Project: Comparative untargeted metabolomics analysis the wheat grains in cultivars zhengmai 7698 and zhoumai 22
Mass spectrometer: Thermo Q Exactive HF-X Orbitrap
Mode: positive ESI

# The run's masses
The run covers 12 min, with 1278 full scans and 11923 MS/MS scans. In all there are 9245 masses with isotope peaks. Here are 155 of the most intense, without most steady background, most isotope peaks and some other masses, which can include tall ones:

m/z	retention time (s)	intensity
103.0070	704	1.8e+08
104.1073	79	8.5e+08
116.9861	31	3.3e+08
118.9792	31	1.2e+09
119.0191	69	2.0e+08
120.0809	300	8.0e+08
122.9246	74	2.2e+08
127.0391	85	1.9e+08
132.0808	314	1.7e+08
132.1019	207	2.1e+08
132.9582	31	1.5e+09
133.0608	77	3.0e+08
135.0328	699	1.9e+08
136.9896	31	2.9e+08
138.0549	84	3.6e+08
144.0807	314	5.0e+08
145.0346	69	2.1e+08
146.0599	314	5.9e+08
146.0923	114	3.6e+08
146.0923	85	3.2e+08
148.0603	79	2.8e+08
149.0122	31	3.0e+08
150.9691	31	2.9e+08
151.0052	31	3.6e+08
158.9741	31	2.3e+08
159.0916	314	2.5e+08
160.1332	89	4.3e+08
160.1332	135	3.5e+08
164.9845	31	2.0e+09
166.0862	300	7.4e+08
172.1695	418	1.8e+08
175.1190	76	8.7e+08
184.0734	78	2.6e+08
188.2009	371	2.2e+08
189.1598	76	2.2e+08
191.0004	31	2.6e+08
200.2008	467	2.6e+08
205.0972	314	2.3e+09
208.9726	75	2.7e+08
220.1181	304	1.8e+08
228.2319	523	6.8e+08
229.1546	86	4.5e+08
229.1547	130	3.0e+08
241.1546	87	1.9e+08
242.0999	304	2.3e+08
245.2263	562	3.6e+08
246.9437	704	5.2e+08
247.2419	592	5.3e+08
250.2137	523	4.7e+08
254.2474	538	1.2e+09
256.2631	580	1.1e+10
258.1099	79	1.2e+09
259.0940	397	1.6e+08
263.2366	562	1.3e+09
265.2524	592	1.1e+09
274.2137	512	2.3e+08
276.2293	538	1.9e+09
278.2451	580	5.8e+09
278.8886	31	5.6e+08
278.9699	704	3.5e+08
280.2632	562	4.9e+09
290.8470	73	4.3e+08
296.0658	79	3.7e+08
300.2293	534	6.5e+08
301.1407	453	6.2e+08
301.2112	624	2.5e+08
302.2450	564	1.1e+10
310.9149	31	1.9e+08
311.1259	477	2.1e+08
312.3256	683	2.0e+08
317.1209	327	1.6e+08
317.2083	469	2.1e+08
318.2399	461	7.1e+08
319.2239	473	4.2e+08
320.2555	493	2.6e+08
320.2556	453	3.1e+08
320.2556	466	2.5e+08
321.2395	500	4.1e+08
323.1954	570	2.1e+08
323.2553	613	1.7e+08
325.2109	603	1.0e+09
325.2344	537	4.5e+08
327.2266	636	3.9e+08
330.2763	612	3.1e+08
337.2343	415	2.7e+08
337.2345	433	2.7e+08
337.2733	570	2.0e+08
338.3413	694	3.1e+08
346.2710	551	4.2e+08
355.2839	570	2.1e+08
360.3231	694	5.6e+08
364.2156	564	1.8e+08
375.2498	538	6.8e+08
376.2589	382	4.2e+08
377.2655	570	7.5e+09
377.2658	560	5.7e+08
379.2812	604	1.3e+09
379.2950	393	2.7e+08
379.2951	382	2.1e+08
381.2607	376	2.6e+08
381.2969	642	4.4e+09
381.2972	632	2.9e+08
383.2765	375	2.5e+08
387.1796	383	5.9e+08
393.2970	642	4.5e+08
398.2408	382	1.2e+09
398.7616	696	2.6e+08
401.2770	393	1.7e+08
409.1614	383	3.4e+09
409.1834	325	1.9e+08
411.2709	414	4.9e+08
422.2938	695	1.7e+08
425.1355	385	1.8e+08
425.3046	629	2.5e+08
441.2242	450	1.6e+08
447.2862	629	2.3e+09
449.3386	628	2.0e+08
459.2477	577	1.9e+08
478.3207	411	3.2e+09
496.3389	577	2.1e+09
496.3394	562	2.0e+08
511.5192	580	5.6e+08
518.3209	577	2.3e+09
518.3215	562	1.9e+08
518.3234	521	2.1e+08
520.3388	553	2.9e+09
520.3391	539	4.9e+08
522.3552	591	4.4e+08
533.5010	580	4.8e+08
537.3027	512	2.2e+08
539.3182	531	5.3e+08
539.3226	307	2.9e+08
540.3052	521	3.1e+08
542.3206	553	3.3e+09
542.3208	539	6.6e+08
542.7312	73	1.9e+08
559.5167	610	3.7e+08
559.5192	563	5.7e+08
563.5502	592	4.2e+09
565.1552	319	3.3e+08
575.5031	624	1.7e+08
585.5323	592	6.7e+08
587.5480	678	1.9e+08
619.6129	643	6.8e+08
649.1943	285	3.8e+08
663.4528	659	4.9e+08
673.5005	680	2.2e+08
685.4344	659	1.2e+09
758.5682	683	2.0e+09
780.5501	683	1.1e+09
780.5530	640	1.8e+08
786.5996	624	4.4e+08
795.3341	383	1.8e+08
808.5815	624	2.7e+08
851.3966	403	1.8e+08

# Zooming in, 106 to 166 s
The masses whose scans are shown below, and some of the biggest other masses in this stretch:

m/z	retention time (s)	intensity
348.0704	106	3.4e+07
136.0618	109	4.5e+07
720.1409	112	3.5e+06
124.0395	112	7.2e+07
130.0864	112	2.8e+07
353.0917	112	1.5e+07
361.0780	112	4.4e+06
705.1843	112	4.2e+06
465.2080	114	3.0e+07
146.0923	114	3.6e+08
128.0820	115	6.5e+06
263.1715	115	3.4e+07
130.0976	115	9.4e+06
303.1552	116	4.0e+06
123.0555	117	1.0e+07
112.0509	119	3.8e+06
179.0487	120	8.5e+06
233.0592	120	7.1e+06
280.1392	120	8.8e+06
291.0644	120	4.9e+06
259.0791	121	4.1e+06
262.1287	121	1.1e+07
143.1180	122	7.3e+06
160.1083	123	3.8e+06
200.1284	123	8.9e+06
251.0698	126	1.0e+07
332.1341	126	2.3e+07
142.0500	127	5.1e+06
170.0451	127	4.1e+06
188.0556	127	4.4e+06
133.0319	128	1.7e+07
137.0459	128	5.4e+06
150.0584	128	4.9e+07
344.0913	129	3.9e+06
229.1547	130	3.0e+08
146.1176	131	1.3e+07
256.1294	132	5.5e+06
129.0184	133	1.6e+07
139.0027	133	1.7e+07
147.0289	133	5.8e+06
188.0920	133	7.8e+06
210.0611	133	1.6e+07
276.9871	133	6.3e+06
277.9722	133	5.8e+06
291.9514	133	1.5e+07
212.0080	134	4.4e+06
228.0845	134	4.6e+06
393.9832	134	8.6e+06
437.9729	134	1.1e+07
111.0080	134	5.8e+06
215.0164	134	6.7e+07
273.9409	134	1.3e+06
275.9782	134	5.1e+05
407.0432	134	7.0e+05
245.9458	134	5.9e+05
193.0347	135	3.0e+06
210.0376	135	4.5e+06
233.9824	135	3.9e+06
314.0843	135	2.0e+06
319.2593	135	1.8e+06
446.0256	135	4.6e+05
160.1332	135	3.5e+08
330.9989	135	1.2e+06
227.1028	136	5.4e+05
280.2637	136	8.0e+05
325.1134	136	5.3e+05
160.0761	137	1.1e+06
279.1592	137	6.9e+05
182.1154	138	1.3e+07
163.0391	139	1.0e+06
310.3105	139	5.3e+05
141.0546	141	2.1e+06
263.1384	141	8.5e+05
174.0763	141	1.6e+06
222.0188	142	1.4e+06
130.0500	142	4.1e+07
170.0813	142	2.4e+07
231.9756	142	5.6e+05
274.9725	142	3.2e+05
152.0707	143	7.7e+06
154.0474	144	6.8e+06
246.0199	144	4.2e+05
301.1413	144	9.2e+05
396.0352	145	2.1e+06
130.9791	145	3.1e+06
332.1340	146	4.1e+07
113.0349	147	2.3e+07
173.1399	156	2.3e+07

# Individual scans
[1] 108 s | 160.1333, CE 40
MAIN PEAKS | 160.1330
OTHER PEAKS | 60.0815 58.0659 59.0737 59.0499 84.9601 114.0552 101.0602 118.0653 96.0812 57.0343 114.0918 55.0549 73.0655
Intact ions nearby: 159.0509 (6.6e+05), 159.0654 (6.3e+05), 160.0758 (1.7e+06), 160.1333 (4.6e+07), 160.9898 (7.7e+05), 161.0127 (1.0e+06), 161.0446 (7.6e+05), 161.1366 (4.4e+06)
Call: The ion is C8H18NO2+.
Peak assignments: 160.1330 precursor | 101.0602 C5H9O2+ (C3H9N lost) | 96.0812 C6H10N+ | 60.0815 C3H10N+ | 59.0499 C3H7O+ | 58.0659 C3H8N+

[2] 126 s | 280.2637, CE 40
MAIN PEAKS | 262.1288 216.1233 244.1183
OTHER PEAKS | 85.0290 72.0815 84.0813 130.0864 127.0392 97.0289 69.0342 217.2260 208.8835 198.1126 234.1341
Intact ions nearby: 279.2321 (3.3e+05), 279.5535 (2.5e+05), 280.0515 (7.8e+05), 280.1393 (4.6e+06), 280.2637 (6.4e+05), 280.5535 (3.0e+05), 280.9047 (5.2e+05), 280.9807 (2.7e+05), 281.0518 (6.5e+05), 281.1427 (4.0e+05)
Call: Low-mass fragments fit 84.0813 C5H10N+, 72.0815 C4H10N+, 69.0342 C4H5O+. Commonly read as 84.0813 (lysine or pipecolate immonium), though other structures fit. No formula scored well. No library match. The spectrum may be mixed.

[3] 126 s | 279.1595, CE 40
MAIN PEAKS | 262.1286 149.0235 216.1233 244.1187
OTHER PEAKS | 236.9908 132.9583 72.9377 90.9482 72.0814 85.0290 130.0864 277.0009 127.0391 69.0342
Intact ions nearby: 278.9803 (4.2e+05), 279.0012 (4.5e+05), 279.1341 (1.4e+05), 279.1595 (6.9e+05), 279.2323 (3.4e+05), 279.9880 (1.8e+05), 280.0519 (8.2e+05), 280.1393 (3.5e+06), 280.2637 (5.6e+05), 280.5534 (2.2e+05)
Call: Low-mass fragments fit 127.0391 C6H7O3+, 85.0290 C4H5O2+, 72.0814 C4H10N+, 69.0342 C4H5O+. No formula scored well. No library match. The spectrum may be mixed.

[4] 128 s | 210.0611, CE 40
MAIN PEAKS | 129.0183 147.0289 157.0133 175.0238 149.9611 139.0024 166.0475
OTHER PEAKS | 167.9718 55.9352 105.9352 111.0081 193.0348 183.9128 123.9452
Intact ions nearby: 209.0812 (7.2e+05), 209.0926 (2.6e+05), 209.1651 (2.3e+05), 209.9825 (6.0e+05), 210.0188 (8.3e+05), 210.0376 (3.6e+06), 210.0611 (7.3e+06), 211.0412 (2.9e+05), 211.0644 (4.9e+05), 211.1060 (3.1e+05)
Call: [M+NH4]+ of C6H8O7; best candidate, uncertain: Citric acid, O=C(O)CC(O)(CC(=O)O)C(=O)O.
Structure candidates for C6H8O7 [M+NH4]+, most likely first: Citric acid, O=C(O)CC(O)(CC(=O)O)C(=O)O 53% | 2-(dioxiran-3-ylmethyl)-2-hydroxybutanedioic acid, O=C(O)CC(O)(CC1OO1)C(=O)O 8% | 1-hydroxypropane-1,1,3-tricarboxylic acid, O=C(O)CCC(O)(C(=O)O)C(=O)O 6% | 2-[(3R)-3,5,5-trihydroxy-2-oxooxolan-3-yl]acetic acid, O=C(O)CC1(O)CC(O)(O)OC1=O 3% | other 30%
Peak assignments: 193.0348 C6H9O7+ (NH3 lost) | 175.0238 C6H7O6+ (H2O + NH3 lost) | 157.0133 C6H5O5+ (2 H2O + NH3 lost) | 147.0289 C5H7O5+ (CH5NO2 lost) | 129.0183 C5H5O4+ | 111.0081 C5H3O3+

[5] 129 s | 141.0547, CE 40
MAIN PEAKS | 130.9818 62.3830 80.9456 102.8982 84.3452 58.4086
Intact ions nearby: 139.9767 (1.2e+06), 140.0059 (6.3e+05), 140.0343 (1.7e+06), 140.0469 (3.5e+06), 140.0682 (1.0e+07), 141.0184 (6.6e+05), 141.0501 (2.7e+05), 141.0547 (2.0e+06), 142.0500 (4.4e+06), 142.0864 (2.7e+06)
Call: Ion formula probably C7H9O3+. Much of the strong signal is not assigned to this ion. The spectrum may be mixed.

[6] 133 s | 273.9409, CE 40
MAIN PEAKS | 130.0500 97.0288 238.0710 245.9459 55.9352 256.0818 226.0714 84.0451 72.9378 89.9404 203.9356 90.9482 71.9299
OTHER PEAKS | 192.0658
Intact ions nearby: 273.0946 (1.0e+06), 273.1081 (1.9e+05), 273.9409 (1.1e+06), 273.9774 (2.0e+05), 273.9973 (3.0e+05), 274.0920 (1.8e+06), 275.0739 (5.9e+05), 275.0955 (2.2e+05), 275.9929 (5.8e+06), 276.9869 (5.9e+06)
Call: Likely inorganic or metal-containing ion. The spectrum may be mixed.

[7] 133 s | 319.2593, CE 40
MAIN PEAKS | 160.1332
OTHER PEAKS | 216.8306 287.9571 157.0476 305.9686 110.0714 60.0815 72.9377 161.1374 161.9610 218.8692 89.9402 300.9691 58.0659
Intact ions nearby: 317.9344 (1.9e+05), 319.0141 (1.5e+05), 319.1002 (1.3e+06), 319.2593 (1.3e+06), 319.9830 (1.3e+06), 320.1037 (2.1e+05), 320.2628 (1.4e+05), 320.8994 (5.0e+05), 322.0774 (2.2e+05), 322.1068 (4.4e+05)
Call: This mass peaks at the same time as that of scan 1, and the two masses fit one molecule, C8H17NO2, as [M+H]+ there and [2M+H]+ here. That would make the ion C16H35N2O4+.
Peak assignments: 160.1332 C8H18NO2+ | 60.0815 C3H10N+

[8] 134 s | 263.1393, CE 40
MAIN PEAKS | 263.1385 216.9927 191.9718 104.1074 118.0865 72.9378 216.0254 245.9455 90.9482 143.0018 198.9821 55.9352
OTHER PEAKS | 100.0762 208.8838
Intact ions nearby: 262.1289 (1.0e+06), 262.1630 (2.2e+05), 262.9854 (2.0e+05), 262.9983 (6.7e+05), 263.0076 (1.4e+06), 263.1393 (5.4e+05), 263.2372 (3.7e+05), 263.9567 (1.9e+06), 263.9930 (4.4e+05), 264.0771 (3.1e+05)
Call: Ion formula probably C14H19N2O3+. The call may need more than this one scan. Much of the strong signal is not assigned to this ion. The spectrum may be mixed.

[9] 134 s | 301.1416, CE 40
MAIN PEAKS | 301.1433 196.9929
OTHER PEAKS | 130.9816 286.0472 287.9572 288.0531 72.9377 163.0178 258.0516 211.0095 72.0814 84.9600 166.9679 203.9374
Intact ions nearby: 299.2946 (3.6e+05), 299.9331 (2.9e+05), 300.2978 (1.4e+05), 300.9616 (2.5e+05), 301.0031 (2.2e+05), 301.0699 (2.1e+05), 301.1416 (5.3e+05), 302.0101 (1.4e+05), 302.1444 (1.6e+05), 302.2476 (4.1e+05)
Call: Ion formula probably C16H22NaO4+. This ion alone may not settle the call. The spectrum may be mixed.

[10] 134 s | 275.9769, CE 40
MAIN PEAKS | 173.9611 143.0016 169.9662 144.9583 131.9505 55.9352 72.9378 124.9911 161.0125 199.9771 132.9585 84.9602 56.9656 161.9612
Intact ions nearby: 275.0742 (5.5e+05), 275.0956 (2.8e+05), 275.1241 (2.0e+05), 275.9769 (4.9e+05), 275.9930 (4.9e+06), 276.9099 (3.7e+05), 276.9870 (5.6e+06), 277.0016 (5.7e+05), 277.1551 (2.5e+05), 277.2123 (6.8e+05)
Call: Likely inorganic or metal-containing ion. The spectrum may be mixed.

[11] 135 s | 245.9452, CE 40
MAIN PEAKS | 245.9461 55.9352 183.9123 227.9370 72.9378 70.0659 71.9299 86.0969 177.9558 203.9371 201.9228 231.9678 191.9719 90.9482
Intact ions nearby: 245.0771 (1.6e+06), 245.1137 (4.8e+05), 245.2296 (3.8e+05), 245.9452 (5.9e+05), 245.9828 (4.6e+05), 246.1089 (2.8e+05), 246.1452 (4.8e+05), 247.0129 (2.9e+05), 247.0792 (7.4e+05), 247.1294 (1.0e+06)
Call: Likely inorganic or metal-containing ion. The spectrum may be mixed.

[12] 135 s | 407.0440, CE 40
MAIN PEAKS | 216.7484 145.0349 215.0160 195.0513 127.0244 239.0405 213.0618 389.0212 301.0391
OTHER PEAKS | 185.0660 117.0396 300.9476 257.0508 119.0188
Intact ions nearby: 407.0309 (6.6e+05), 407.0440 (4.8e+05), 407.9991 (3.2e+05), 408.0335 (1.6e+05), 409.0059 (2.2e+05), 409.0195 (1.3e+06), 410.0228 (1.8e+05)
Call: Comes out with scan 4, and the two masses fit one molecule, C6H8O7, as [M+NH4]+ there and [2M+Na]+ here. So this ion is probably C12H16NaO14+.

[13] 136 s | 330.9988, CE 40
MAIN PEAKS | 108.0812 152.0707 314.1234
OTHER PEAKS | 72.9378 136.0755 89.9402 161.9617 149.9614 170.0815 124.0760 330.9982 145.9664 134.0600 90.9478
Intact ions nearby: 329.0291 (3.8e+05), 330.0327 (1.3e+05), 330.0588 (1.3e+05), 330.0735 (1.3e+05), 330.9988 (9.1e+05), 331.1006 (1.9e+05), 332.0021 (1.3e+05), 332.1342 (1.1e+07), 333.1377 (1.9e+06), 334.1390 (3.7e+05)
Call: Low-mass fragments fit 124.0760 C7H10NO+, 108.0812 C7H10N+. No formula scored well. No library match.

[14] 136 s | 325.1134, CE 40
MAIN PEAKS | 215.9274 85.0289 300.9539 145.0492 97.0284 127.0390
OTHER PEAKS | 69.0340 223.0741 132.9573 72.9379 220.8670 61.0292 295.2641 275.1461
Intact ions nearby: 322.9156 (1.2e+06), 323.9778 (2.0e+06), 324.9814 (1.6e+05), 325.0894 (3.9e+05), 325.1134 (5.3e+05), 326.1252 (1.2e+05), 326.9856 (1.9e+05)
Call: The ion is C12H21O10+. The spectrum may be mixed.

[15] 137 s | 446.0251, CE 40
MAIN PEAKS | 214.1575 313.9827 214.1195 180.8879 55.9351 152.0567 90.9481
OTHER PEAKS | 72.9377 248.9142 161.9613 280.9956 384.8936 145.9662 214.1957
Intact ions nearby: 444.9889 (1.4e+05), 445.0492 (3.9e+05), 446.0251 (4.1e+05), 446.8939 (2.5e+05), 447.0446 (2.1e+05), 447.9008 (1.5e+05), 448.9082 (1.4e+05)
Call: Likely inorganic or metal-containing ion.

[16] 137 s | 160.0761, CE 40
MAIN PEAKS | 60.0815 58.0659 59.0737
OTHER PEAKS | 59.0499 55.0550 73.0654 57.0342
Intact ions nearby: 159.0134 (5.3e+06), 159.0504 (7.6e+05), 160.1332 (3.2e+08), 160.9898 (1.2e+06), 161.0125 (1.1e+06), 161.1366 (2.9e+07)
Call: Ion formula probably C10H10NO+. May be an in-source fragment. The spectrum may be mixed.

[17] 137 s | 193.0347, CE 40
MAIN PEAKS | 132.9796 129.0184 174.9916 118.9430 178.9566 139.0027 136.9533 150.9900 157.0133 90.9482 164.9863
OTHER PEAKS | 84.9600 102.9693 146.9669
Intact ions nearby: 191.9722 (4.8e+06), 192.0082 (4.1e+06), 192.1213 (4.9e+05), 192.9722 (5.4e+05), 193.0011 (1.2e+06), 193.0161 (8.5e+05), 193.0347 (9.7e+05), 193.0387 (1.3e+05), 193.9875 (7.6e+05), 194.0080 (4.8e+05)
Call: Comes out with scan 4, and the two masses fit one molecule, C6H8O7, as [M+NH4]+ there and [M+H]+ here. That would make the ion C6H9O7+.

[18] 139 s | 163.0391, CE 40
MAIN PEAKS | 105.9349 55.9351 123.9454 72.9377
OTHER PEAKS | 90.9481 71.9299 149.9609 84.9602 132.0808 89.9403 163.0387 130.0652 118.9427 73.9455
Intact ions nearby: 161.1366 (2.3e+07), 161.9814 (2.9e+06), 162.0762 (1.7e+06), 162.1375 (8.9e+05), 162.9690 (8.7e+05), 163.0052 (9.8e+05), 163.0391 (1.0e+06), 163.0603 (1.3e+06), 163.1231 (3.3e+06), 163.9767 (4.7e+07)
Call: Likely inorganic or metal-containing ion. The spectrum may be mixed.

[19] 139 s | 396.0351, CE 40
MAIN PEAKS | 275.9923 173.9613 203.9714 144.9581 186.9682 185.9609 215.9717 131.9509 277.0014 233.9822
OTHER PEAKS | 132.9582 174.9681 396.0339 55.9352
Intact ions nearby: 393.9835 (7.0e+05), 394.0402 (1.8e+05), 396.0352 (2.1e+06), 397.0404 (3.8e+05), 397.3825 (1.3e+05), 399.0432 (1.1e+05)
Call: Likely inorganic or metal-containing ion.

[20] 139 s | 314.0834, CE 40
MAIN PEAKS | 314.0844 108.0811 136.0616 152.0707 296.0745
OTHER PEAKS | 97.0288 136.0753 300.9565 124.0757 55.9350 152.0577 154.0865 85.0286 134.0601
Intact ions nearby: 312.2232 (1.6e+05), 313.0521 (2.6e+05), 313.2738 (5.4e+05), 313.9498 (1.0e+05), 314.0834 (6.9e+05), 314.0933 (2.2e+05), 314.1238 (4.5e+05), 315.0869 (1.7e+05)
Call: Neutral losses: H2O to 296.0745. Low-mass fragments fit 154.0865 C8H12NO2+, 108.0811 C7H10N+, 97.0288 C5H5O2+, 85.0286 C4H5O2+. No formula scored well. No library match. The spectrum may be mixed.

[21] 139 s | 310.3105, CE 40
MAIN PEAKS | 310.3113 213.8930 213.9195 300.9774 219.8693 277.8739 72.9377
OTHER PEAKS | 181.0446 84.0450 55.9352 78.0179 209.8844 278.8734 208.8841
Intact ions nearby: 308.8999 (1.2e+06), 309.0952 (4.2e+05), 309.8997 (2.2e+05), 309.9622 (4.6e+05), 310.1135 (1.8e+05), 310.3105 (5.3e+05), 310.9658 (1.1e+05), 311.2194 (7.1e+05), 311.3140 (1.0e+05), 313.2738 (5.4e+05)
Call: Ion formula probably C20H40NO+. The call may need more than this one scan. Much of the strong signal is not assigned to this ion. The spectrum may be mixed.

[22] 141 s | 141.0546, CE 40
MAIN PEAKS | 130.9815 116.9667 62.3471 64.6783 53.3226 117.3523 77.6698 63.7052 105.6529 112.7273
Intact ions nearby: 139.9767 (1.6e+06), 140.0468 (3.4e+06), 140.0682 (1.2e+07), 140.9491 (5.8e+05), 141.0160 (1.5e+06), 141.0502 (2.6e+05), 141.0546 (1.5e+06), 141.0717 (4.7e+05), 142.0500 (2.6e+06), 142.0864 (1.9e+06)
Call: Ion formula probably C7H9O3+. This ion alone may not settle the call. Much of the strong signal is not assigned to this ion. The spectrum may be mixed.

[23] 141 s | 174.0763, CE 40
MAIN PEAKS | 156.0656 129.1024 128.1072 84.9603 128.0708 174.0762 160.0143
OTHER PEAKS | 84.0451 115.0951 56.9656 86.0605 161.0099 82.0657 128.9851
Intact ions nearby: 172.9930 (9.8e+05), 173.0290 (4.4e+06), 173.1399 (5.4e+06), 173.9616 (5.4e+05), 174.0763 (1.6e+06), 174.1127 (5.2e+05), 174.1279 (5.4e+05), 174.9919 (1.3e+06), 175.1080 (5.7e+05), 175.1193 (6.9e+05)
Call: Ion formula probably C7H12NO4+. This ion alone may not settle the call. The spectrum may be mixed.

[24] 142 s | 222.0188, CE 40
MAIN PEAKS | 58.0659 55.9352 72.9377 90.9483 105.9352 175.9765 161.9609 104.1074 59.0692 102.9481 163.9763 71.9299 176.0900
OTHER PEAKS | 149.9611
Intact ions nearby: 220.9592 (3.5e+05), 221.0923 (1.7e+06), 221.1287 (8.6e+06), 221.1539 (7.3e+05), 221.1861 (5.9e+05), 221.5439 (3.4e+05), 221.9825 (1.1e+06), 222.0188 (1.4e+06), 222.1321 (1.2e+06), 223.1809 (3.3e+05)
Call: Likely inorganic or metal-containing ion. The spectrum may be mixed.

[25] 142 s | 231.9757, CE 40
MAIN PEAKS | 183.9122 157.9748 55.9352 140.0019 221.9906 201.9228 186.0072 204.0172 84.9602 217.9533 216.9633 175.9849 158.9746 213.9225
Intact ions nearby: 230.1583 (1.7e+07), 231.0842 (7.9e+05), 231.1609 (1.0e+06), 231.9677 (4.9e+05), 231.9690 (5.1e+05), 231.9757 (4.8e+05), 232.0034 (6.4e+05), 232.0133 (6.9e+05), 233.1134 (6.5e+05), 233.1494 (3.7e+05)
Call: Likely inorganic or metal-containing ion. The spectrum may be mixed.

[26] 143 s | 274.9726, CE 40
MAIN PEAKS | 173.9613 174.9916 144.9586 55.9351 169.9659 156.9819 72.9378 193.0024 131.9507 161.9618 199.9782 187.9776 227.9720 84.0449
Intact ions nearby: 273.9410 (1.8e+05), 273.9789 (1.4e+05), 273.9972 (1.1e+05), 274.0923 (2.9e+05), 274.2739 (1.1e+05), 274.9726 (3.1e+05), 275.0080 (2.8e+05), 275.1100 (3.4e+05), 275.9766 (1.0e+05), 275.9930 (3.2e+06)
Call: Likely inorganic or metal-containing ion. The spectrum may be mixed.

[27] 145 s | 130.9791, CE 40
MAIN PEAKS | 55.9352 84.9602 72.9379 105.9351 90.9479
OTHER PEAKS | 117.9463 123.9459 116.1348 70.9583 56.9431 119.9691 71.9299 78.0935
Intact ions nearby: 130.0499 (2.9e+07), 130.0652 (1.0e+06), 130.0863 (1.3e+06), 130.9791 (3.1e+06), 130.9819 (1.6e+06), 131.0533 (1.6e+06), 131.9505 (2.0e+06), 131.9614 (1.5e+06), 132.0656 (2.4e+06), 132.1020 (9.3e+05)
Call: Likely inorganic or metal-containing ion. The spectrum may be mixed.

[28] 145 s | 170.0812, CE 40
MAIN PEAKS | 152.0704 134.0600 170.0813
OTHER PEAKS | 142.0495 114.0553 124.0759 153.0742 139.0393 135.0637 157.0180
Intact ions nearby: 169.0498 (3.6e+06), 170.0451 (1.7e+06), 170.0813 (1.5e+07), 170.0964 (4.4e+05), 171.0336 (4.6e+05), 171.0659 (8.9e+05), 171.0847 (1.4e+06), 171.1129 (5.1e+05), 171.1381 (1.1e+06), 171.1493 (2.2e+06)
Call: [M+H]+ of C8H11NO3, probably pyridoxine, Cc1ncc(CO)c(CO)c1O. Class: Pyridines and derivatives.
Structure candidates for C8H11NO3 [M+H]+, most likely first: pyridoxine, Cc1ncc(CO)c(CO)c1O 89% | other 11%
Peak assignments: 170.0813 precursor | 152.0704 C8H10NO2+ (H2O lost) | 142.0495 C6H8NO3+ (C2H4 lost) | 134.0600 C8H8NO+ (2 H2O lost) | 124.0759 C7H10NO+ (CH2O2 lost) | 114.0553 C5H8NO2+ (C3H4O lost)

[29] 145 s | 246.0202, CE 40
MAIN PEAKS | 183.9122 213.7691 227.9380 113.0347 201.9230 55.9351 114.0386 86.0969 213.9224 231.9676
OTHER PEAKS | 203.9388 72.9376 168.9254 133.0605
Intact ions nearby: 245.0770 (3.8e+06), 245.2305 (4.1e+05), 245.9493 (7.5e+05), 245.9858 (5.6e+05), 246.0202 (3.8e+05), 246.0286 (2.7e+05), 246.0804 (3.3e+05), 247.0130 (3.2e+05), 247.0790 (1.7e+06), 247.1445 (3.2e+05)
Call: Likely inorganic or metal-containing ion. The spectrum may be mixed.

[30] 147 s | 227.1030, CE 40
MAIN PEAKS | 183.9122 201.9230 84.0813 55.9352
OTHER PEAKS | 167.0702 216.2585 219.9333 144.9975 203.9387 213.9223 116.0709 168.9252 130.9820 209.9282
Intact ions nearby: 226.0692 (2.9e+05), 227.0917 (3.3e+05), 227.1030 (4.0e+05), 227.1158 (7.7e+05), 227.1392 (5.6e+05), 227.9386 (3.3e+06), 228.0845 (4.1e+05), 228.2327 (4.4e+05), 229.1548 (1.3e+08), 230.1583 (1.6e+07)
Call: Ion formula probably C10H15N2O4+. The call may need more than this one scan. Much of the strong signal is not assigned to this ion. The spectrum may be mixed.

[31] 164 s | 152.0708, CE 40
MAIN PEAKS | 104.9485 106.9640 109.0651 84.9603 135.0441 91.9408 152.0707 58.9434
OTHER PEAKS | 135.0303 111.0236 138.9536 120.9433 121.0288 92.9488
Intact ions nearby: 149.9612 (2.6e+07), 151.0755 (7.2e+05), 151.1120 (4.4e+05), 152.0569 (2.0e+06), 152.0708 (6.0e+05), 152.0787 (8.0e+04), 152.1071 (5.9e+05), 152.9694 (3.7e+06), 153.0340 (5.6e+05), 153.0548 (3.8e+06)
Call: This mass peaks at the same time as that of scan 28, which has this ion among its fragments, so it may be a piece formed before the scan. From this scan alone: The ion is C8H10NO2+. May be an in-source fragment. The spectrum may be mixed.

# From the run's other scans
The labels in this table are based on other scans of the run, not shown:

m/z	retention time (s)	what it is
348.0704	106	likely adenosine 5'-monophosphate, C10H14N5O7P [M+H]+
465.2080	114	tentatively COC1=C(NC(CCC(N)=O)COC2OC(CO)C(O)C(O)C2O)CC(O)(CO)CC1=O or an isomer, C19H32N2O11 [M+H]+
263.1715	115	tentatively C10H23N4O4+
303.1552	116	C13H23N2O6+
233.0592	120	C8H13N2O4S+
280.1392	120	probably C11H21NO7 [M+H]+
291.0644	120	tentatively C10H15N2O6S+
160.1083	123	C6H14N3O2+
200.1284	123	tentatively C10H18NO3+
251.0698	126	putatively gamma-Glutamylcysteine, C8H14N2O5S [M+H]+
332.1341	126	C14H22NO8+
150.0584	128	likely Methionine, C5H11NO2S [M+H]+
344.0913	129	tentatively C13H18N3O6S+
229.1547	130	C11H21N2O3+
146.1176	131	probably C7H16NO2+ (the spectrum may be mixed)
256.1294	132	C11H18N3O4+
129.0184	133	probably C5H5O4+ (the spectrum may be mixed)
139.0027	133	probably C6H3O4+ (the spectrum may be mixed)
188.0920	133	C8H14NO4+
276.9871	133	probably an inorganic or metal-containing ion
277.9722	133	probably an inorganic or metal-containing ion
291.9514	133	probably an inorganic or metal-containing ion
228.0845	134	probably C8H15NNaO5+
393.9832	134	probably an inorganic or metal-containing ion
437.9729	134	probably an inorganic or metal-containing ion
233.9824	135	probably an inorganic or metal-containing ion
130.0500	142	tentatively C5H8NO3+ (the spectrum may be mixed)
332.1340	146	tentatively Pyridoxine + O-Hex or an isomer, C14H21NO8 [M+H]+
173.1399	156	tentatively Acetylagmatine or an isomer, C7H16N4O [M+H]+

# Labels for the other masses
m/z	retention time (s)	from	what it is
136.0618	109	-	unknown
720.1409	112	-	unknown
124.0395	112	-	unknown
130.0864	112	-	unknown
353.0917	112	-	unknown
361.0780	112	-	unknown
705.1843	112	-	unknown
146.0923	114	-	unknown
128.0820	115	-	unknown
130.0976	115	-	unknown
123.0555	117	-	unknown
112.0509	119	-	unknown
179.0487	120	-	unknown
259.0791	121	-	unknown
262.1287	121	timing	probably [M+H-H2O]+ of the molecule that gives 280.1392 (C11H21NO7)
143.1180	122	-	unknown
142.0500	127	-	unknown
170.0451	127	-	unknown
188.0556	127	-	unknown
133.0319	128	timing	probably [M+H-NH3]+ of the molecule that gives 150.0584 (likely Methionine)
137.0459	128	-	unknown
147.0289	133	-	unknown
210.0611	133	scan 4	tentatively Citric acid, C6H8O7 [M+NH4]+
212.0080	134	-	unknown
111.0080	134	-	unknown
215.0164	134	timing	probably [M+Na]+ of the molecule that gives 210.0611 (tentatively Citric acid)
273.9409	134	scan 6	probably an inorganic or metal-containing ion
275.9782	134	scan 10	probably an inorganic or metal-containing ion
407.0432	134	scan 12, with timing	probably [2M+Na]+ of the molecule that gives 210.0611 (tentatively Citric acid)
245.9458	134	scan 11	probably an inorganic or metal-containing ion
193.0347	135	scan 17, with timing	probably [M+H]+ of the molecule that gives 210.0611 (tentatively Citric acid)
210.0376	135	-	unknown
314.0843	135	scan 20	unknown
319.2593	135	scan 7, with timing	probably [2M+H]+ of the molecule that gives 160.1332 (C8H17NO2)
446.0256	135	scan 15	probably an inorganic or metal-containing ion
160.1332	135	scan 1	C8H18NO2+, which with 182.1154 and 319.2593 fits [M+H]+ of C8H17NO2
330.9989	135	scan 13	unknown
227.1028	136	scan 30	tentatively C10H15N2O4+ (the spectrum may be mixed)
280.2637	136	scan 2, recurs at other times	unknown (perhaps background, or a peak's tail)
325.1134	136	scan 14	probably C12H21O10+ (the spectrum may be mixed)
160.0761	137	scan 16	tentatively C10H10NO+ (the spectrum may be mixed)
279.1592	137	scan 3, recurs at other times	unknown (perhaps background, or a peak's tail)
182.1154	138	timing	probably [M+Na]+ of the molecule that gives 160.1332 (C8H17NO2)
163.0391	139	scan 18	probably an inorganic or metal-containing ion
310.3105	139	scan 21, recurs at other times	tentatively C20H40NO+ (the spectrum may be mixed) (perhaps background, or a peak's tail)
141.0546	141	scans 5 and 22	tentatively C7H9O3+ (the spectrum may be mixed)
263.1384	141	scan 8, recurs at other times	tentatively C14H19N2O3+ (the spectrum may be mixed) (perhaps background, or a peak's tail)
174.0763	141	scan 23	tentatively C7H12NO4+ (the spectrum may be mixed)
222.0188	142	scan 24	probably an inorganic or metal-containing ion
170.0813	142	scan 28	likely pyridoxine, C8H11NO3 [M+H]+
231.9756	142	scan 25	probably an inorganic or metal-containing ion
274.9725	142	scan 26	probably an inorganic or metal-containing ion
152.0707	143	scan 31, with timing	C8H10NO2+, probably an in-source fragment of the molecule that gives 170.0813 (likely pyridoxine)
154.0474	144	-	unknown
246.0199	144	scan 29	probably an inorganic or metal-containing ion
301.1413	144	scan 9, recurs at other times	tentatively C16H22NaO4+ (the spectrum may be mixed) (perhaps background, or a peak's tail)
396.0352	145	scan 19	probably an inorganic or metal-containing ion
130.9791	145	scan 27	probably an inorganic or metal-containing ion
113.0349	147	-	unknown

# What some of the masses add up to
- At 120 s, 2 masses probably come from one molecule, C11H21NO7: 280.1392 [M+H]+ and 262.1287 [M+H-H2O]+.
- At 128 s, 2 masses probably come from one molecule, likely Methionine (C5H11NO2S): 150.0584 [M+H]+ and 133.0319 [M+H-NH3]+.
- At 133 s, 4 masses probably come from one molecule, tentatively Citric acid (C6H8O7): 210.0611 [M+NH4]+, 193.0347 [M+H]+, 215.0164 [M+Na]+ and 407.0432 [2M+Na]+.
- At 135 s, 3 masses probably come from one molecule, C8H17NO2: 160.1332 [M+H]+, 182.1154 [M+Na]+ and 319.2593 [2M+H]+.
- At 142 s, 2 masses probably come from one molecule, likely pyridoxine (C8H11NO3): 170.0813 [M+H]+ and 152.0707 fragment.